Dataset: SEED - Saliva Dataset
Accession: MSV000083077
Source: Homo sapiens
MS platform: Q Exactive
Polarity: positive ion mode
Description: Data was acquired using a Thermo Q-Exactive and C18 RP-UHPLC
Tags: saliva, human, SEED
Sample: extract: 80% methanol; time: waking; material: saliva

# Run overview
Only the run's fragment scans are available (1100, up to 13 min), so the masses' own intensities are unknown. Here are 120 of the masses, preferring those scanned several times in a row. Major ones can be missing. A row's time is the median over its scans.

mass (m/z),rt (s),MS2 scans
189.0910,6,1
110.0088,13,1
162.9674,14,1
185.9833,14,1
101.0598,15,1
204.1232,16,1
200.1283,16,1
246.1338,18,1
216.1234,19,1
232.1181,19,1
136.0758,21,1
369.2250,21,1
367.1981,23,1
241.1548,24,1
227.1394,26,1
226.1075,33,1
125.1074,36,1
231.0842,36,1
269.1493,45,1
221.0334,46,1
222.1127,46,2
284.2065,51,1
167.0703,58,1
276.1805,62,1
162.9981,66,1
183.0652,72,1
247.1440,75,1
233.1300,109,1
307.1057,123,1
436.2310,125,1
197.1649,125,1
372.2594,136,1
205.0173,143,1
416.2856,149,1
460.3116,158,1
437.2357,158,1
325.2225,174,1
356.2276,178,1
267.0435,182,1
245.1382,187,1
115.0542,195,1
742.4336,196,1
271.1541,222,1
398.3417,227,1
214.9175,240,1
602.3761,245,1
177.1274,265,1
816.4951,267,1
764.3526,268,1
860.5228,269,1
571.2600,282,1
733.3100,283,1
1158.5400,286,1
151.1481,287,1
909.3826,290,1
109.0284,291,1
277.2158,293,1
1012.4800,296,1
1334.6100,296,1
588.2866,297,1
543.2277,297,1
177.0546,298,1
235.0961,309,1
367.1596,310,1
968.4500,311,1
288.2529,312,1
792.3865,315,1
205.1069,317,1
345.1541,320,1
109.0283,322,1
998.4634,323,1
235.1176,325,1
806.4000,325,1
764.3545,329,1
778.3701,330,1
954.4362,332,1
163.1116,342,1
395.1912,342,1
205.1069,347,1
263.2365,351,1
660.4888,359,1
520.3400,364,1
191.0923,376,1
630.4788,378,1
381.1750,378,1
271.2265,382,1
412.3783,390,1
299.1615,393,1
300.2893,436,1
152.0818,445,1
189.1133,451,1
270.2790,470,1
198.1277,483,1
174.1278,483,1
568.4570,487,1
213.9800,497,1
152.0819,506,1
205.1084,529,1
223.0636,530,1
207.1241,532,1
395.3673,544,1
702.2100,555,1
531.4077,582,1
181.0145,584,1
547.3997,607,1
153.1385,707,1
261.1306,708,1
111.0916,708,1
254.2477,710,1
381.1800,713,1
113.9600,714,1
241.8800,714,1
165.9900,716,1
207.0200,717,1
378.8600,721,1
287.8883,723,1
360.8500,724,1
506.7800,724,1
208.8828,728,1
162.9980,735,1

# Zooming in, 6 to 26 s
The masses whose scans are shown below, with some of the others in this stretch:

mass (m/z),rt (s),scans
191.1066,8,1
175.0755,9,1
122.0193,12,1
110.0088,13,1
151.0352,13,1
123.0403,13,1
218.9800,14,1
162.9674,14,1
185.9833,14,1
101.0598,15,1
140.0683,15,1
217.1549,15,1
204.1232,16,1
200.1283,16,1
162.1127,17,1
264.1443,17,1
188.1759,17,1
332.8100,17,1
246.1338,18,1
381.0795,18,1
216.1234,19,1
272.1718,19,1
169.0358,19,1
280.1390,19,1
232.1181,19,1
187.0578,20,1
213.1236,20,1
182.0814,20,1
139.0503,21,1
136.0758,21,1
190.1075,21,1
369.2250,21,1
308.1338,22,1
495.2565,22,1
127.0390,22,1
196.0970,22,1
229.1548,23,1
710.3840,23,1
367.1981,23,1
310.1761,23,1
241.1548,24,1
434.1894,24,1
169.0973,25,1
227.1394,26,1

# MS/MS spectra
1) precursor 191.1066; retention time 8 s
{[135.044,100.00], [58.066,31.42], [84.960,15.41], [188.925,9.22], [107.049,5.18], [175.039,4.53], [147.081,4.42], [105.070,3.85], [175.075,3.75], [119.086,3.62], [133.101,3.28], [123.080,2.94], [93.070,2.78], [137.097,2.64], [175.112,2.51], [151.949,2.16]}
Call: Tentative composition C12H15O2+. (p = 0.83).
Annotated peaks:
- m/z 107.049 C7H7O+ loss of C5H8O
- m/z 135.044 C8H7O2+ loss of C4H8
- m/z 147.081 C10H11O+ loss of C2H4O

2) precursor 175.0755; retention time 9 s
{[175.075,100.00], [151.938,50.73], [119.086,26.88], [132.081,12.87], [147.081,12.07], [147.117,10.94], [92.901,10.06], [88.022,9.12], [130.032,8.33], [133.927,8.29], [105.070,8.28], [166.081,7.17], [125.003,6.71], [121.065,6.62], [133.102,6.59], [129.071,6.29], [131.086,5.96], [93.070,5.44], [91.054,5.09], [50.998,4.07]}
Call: Tentative composition C11H11O2+.

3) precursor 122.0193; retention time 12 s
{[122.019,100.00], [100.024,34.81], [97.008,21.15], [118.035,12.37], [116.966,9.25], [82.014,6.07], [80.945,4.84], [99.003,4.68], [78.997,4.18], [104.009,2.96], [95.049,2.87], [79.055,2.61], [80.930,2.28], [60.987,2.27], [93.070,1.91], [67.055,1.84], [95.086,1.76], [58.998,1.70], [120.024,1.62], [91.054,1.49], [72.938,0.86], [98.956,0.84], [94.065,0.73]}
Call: Likely magnesium adduct ion: MgC3H7O2Na+. (p = 0.72)

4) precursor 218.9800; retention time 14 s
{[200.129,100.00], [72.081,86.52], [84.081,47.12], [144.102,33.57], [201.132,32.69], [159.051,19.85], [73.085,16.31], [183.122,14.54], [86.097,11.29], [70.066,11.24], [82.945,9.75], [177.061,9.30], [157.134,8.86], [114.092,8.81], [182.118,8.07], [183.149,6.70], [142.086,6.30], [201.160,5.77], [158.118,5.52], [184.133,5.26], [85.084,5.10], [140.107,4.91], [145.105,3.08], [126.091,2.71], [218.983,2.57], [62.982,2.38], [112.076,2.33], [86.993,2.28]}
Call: Unassigned.

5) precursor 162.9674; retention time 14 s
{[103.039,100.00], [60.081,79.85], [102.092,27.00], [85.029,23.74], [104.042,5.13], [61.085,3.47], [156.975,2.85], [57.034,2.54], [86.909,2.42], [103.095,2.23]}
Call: Reads as inorganic or metal-containing ion. A better scan would help confirm this. (p = 0.78)

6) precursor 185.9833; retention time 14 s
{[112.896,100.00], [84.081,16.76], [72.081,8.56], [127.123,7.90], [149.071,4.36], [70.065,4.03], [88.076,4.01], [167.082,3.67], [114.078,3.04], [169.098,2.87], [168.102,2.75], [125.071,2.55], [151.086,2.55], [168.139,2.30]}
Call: No annotation.

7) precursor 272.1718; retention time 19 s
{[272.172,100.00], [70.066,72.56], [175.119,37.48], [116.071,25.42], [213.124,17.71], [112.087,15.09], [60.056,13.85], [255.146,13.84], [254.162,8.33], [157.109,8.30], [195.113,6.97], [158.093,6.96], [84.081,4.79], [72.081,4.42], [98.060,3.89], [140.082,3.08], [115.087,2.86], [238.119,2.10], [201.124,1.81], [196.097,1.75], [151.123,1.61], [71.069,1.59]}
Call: C11H22N5O3+; most likely C11H21N5O3 as [M+H]+. No structure assigned. (p = 0.96). Likely class: Carboxylic acids and derivatives.
Annotated peaks:
- m/z 70.066 C4H8N+
- m/z 72.081 C4H10N+
- m/z 84.081 C5H10N+
- m/z 98.060 C5H8NO+
- m/z 112.087 C5H10N3+
- m/z 116.071 C5H10NO2+
- m/z 140.082 C6H10N3O+
- m/z 157.109 C6H13N4O+
- m/z 158.093 C6H12N3O2+
- m/z 175.119 C6H15N4O2+ loss of C5H7NO
- m/z 195.113 C10H15N2O2+ loss of CH7N3O
- m/z 213.124 C10H17N2O3+ loss of CH5N3
- m/z 254.162 C11H20N5O2+ loss of H2O
- m/z 255.146 C11H19N4O3+ loss of NH3
- m/z 272.172 precursor
Chance of each structure for C11H21N5O3 [M+H]+:
- NC(N)=NCCCC(N)C(=O)N1CCCC1C(=O)O, p=0.40
- Prolylarginine, N=C(N)NCCCC(NC(=O)C1CCCN1)C(=O)O, p=0.07
- not listed, p=0.53

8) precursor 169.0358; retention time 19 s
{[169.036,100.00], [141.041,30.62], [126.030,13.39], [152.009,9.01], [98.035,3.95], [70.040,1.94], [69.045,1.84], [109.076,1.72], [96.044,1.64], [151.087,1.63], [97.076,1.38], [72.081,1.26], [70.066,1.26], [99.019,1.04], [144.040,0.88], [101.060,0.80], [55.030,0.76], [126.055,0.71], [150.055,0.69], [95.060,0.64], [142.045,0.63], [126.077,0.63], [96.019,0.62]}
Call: Uric acid, C5H4N4O3, [M+H]+, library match (level 2). SMILES [nH]1c(=O)[nH]c2[nH]c(=O)[nH]c(=O)c12 Stereochemistry is not determined. Compound class: Organoheterocyclic compounds / Imidazopyrimidines.
Annotated peaks:
- m/z 96.019 C3H2N3O+ loss of C2H3NO2
- m/z 98.035 C3H4N3O+ loss of C2HNO2
- m/z 99.019 C3H3N2O2+ loss of C2H2N2O
- m/z 126.030 C4H4N3O2+ loss of HNCO
- m/z 141.041 C4H5N4O2+ loss of CO
- m/z 169.036 precursor

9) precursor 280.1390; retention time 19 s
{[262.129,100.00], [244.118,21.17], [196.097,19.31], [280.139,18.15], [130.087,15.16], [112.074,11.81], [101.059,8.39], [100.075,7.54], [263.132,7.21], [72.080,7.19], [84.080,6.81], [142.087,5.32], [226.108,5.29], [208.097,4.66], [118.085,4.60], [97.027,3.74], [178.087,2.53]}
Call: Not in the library, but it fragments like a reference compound (CC(CO)NC(C=O)C(O)C(O)C(O)CO) offset by +42.0106 = +C2H2O. Likely C11H21NO7, observed as [M+H]+. Treat the relationship as a lead only.
Annotated peaks:
- m/z 130.087 C6H12NO2+
- m/z 142.087 C7H12NO2+
- m/z 196.097 C10H14NO3+
- m/z 208.097 C11H14NO3+
- m/z 226.108 C11H16NO4+ loss of 3 H2O
- m/z 244.118 C11H18NO5+ loss of 2 H2O
- m/z 262.129 C11H20NO6+ loss of H2O
- m/z 280.139 precursor

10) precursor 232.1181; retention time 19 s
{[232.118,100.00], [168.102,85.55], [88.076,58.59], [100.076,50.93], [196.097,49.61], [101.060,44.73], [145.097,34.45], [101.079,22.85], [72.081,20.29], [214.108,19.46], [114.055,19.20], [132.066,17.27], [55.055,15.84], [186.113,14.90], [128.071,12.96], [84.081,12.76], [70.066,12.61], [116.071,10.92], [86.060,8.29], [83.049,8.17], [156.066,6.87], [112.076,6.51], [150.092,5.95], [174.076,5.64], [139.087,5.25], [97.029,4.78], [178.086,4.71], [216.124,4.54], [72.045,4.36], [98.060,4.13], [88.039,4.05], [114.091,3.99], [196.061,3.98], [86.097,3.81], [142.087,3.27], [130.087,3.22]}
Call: The ion is C10H18NO5+. (p = 1.00).
Annotated peaks:
- m/z 55.055 C4H7+
- m/z 70.066 C4H8N+
- m/z 72.045 C3H6NO+
- m/z 72.081 C4H10N+
- m/z 83.049 C5H7O+
- m/z 84.081 C5H10N+
- m/z 86.060 C4H8NO+
- m/z 86.097 C5H12N+
- m/z 88.039 C3H6NO2+
- m/z 88.076 C4H10NO+
- m/z 97.029 C5H5O2+
- m/z 98.060 C5H8NO+
- m/z 100.076 C5H10NO+
- m/z 101.060 C5H9O2+
- m/z 112.076 C6H10NO+
- m/z 114.055 C5H8NO2+
- m/z 114.091 C6H12NO+
- m/z 116.071 C5H10NO2+
- m/z 128.071 C6H10NO2+
- m/z 132.066 C5H10NO3+
- m/z 150.092 C9H12NO+
- m/z 156.066 C7H10NO3+ loss of C3H8O2
- m/z 168.102 C9H14NO2+ loss of CH2O2 + H2O
- m/z 174.076 C7H12NO4+ loss of C3H6O
- m/z 178.086 C10H12NO2+ loss of 3 H2O
- m/z 186.113 C9H16NO3+ loss of CH2O2
- m/z 196.097 C10H14NO3+ loss of 2 H2O
- m/z 214.108 C10H16NO4+ loss of H2O
- m/z 232.118 precursor

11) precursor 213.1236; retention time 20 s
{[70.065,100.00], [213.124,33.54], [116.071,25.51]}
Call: The ion is C10H17N2O3+. (p = 1.00). Likely class: Carboxylic acids and derivatives.
Annotated peaks:
- m/z 70.065 C4H8N+
- m/z 116.071 C5H10NO2+ loss of C5H7NO
- m/z 213.124 precursor

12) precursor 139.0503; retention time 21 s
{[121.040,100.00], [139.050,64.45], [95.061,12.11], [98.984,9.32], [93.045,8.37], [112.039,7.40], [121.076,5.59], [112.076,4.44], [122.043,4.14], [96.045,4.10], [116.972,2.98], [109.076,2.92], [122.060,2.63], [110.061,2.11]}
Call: Formula C6H6N2O2, ion [M+H]+. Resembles Urocanic acid (O=C(O)C=Cc1c[nH]cn1) but not peak for peak; possibly an isomer.
Annotated peaks:
- m/z 93.045 C5H5N2+ loss of CH2O2
- m/z 95.061 C5H7N2+ loss of CO2
- m/z 121.040 C6H5N2O+ loss of H2O
- m/z 139.050 precursor

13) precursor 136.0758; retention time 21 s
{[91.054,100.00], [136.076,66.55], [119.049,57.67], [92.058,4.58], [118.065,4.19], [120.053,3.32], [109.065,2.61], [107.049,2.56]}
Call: The ion is C8H10NO+. May be an in-source fragment. (p = 1.00).
Annotated peaks:
- m/z 91.054 C7H7+ loss of CH3NO
- m/z 118.065 C8H8N+ loss of H2O
- m/z 119.049 C8H7O+ loss of NH3
- m/z 136.076 precursor

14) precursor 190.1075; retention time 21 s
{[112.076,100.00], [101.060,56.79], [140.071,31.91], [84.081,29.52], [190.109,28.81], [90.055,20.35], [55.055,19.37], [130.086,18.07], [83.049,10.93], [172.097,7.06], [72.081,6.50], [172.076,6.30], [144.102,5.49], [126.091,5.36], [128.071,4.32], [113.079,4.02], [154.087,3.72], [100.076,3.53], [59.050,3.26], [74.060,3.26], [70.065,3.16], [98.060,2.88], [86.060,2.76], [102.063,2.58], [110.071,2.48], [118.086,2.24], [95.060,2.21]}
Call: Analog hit: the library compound | CC(NCCCC(=O)O)C(=O)O | [M+H]+ | delta +14.0157 | +CH2. Formula C8H15NO4, [M+H]+. The scaffold is a hypothesis.
Annotated peaks:
- m/z 83.049 C5H7O+
- m/z 84.081 C5H10N+
- m/z 90.055 C3H8NO2+
- m/z 101.060 C5H9O2+ loss of C3H7NO2
- m/z 112.076 C6H10NO+ loss of C2H6O3
- m/z 126.091 C7H12NO+ loss of CH2O2 + H2O
- m/z 130.086 C6H12NO2+ loss of C2H4O2
- m/z 140.071 C7H10NO2+
- m/z 144.102 C7H14NO2+ loss of CH2O2
- m/z 154.087 C8H12NO2+ loss of 2 H2O
- m/z 172.097 C8H14NO3+ loss of H2O
- m/z 190.109 precursor

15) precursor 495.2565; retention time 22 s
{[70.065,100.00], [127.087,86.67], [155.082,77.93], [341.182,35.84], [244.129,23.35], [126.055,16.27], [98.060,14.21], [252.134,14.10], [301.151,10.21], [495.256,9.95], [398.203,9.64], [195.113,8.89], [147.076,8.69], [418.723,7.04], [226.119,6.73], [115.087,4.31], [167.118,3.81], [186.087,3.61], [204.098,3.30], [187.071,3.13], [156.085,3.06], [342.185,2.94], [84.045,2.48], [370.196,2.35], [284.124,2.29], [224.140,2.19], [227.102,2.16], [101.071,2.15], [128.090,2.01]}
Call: C22H35N6O7+; most likely C22H34N6O7 as [M+H]+. No structure assigned. (p = 0.96). Likely class: Polypeptides.
Annotated peaks:
- m/z 70.065 C4H8N+
- m/z 98.060 C5H8NO+
- m/z 115.087 C5H11N2O+
- m/z 126.055 C6H8NO2+
- m/z 127.087 C6H11N2O+
- m/z 147.076 C5H11N2O3+
- m/z 155.082 C7H11N2O2+
- m/z 195.113 C10H15N2O2+
- m/z 226.119 C10H16N3O3+
- m/z 244.129 C10H18N3O4+
- m/z 252.134 C12H18N3O3+
- m/z 301.151 C12H21N4O5+
- m/z 341.182 C15H25N4O5+
- m/z 398.203 C17H28N5O6+ loss of C5H7NO
- m/z 495.256 precursor
Chance of each structure for C22H34N6O7 [M+H]+:
- NCC(=O)N1CCCC1C(=O)N1CCCC1C(=O)N1CCCC1C(=O)NC(CCC(N)=O)C(=O)O (in silico), p=0.23
- not listed, p=0.77

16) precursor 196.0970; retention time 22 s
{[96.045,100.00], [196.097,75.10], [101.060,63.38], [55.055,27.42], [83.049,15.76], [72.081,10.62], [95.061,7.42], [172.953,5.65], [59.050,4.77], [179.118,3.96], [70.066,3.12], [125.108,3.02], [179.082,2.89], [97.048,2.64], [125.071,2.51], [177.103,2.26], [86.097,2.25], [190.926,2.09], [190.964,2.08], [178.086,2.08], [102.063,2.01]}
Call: The ion is C10H14NO3+. (p = 0.99).
Annotated peaks:
- m/z 55.055 C4H7+
- m/z 59.050 C3H7O+
- m/z 72.081 C4H10N+
- m/z 83.049 C5H7O+
- m/z 96.045 C5H6NO+
- m/z 101.060 C5H9O2+ loss of C5H5NO
- m/z 196.097 precursor

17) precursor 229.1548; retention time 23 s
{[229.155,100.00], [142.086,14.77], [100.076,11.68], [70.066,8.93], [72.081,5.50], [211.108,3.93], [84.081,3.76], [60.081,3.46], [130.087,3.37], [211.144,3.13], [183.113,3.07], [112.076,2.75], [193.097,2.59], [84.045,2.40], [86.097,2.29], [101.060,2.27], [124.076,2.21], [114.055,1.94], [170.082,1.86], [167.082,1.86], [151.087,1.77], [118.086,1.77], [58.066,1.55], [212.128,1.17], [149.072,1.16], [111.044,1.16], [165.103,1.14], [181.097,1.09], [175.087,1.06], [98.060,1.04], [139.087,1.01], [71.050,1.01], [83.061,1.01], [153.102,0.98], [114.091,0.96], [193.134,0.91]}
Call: The ion is C11H21N2O3+. May be an in-source fragment. (p = 0.92).
Annotated peaks:
- m/z 58.066 C3H8N+
- m/z 60.081 C3H10N+
- m/z 70.066 C4H8N+
- m/z 71.050 C4H7O+
- m/z 72.081 C4H10N+
- m/z 83.061 C4H7N2+
- m/z 84.045 C4H6NO+
- m/z 84.081 C5H10N+
- m/z 86.097 C5H12N+
- m/z 98.060 C5H8NO+
- m/z 100.076 C5H10NO+
- m/z 101.060 C5H9O2+
- m/z 111.044 C6H7O2+
- m/z 112.076 C6H10NO+
- m/z 114.055 C5H8NO2+
- m/z 114.091 C6H12NO+
- m/z 118.086 C5H12NO2+
- m/z 124.076 C7H10NO+
- m/z 130.087 C6H12NO2+ loss of C5H9NO
- m/z 139.087 C7H11N2O+ loss of C4H10O2
- m/z 142.086 C7H12NO2+ loss of C4H9NO
- m/z 149.072 C8H9N2O+
- m/z 151.087 C8H11N2O+
- m/z 153.102 C8H13N2O+ loss of C3H8O2
- m/z 165.103 C9H13N2O+
- m/z 167.082 C8H11N2O2+
- m/z 170.082 C8H12NO3+ loss of C3H9N
- m/z 181.097 C9H13N2O2+
- m/z 183.113 C9H15N2O2+ loss of C2H6O
- m/z 193.134 C11H17N2O+ loss of 2 H2O
- m/z 211.144 C11H19N2O2+ loss of H2O
- m/z 212.128 C11H18NO3+ loss of NH3
- m/z 229.155 precursor

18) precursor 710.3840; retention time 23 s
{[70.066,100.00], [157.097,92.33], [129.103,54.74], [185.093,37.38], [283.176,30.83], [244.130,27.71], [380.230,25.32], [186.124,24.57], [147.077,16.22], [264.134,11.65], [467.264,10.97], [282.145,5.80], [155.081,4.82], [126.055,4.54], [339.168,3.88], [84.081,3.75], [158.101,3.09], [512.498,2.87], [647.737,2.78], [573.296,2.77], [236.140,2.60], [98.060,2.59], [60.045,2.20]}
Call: C31H52N9O10+; most likely C31H51N9O10 as [M+H]+. No structure assigned. (p = 0.98). Likely class: Polypeptides.
Annotated peaks:
- m/z 70.066 C4H8N+
- m/z 126.055 C6H8NO2+
- m/z 129.103 C6H13N2O+
- m/z 147.077 C5H11N2O3+
- m/z 155.081 C7H11N2O2+
- m/z 157.097 C7H13N2O2+
- m/z 185.093 C8H13N2O3+
- m/z 186.124 C8H16N3O2+
- m/z 264.134 C13H18N3O3+
- m/z 282.145 C13H20N3O4+
Chance of each structure for C31H51N9O10 [M+H]+:
- NCCCCC(NC(=O)CNC(=O)C1CCCN1C(=O)C1CCCN1C(=O)C(N)CO)C(=O)N1CCCC1C(=O)NC(CCC(N)=O)C(=O)O (in silico), p=0.13
- not listed, p=0.87

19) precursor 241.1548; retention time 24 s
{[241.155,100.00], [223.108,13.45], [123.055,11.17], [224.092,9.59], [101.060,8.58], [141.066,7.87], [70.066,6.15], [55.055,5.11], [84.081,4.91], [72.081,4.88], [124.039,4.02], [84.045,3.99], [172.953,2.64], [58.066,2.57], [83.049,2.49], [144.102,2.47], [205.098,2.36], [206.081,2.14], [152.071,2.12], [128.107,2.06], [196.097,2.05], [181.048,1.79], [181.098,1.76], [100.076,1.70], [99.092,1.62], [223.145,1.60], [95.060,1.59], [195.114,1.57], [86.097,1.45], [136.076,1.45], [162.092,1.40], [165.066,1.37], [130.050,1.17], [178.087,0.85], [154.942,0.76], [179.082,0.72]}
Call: The ion is C12H21N2O3+. This ion alone may not settle the call. (p = 0.93).
Annotated peaks:
- m/z 55.055 C4H7+
- m/z 58.066 C3H8N+
- m/z 70.066 C4H8N+
- m/z 72.081 C4H10N+
- m/z 83.049 C5H7O+
- m/z 84.045 C4H6NO+
- m/z 84.081 C5H10N+
- m/z 86.097 C5H12N+
- m/z 95.060 C5H7N2+
- m/z 99.092 C5H11N2+
- m/z 100.076 C5H10NO+
- m/z 101.060 C5H9O2+
- m/z 123.055 C6H7N2O+
- m/z 124.039 C6H6NO2+
- m/z 128.107 C7H14NO+
- m/z 130.050 C5H8NO3+
- m/z 136.076 C8H10NO+
- m/z 141.066 C6H9N2O2+
- m/z 144.102 C7H14NO2+ loss of C5H7NO
- m/z 152.071 C8H10NO2+ loss of C4H11NO
- m/z 162.092 C10H12NO+
- m/z 178.087 C10H12NO2+
- m/z 179.082 C9H11N2O2+
- m/z 181.098 C9H13N2O2+ loss of C3H8O
- m/z 195.114 C10H15N2O2+ loss of C2H6O
- m/z 196.097 C10H14NO3+ loss of C2H7N
- m/z 223.145 C12H19N2O2+ loss of H2O
- m/z 241.155 precursor

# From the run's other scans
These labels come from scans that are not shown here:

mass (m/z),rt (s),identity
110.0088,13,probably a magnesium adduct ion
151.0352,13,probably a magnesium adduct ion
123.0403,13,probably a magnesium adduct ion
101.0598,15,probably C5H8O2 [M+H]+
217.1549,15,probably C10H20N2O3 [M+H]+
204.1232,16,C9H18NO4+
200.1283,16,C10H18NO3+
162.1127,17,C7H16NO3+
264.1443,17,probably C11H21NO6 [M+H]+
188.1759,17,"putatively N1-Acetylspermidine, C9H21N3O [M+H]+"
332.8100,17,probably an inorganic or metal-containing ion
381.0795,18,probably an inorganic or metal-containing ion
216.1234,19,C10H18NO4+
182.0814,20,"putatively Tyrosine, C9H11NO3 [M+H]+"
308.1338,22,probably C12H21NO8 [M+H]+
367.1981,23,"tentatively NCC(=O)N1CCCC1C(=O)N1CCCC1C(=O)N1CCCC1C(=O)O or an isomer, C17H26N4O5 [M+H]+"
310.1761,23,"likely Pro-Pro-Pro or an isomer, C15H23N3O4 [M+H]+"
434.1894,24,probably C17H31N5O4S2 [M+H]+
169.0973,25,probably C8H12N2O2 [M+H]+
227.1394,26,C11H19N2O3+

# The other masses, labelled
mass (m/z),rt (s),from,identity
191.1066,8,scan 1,tentatively C12H15O2+
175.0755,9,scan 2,tentatively C11H11O2+
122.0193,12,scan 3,probably a magnesium adduct ion
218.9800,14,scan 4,unassigned
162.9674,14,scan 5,probably an inorganic or metal-containing ion
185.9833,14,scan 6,unassigned
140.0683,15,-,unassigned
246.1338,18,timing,probably [M+H-H2O]+ of the molecule that gives 264.1443 (C11H21NO6)
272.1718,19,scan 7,probably C11H21N5O3 [M+H]+
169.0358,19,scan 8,"putatively Uric acid, C5H4N4O3 [M+H]+"
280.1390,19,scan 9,probably C11H21NO7 [M+H]+
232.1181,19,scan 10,C10H18NO5+
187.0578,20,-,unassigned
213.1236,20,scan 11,C10H17N2O3+
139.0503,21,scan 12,"tentatively Urocanic acid or an isomer, C6H6N2O2 [M+H]+"
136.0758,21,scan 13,C8H10NO+
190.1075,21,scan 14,probably C8H15NO4 [M+H]+
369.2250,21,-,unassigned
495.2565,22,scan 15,probably C22H34N6O7 [M+H]+
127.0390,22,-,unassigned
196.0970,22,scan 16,C10H14NO3+
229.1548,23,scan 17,C11H21N2O3+
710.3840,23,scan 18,probably C31H51N9O10 [M+H]+
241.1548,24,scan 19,probably C12H21N2O3+

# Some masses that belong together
- At 17 s, 2 masses probably come from one molecule, C11H21NO6: 264.1443 [M+H]+ and 246.1338 [M+H-H2O]+.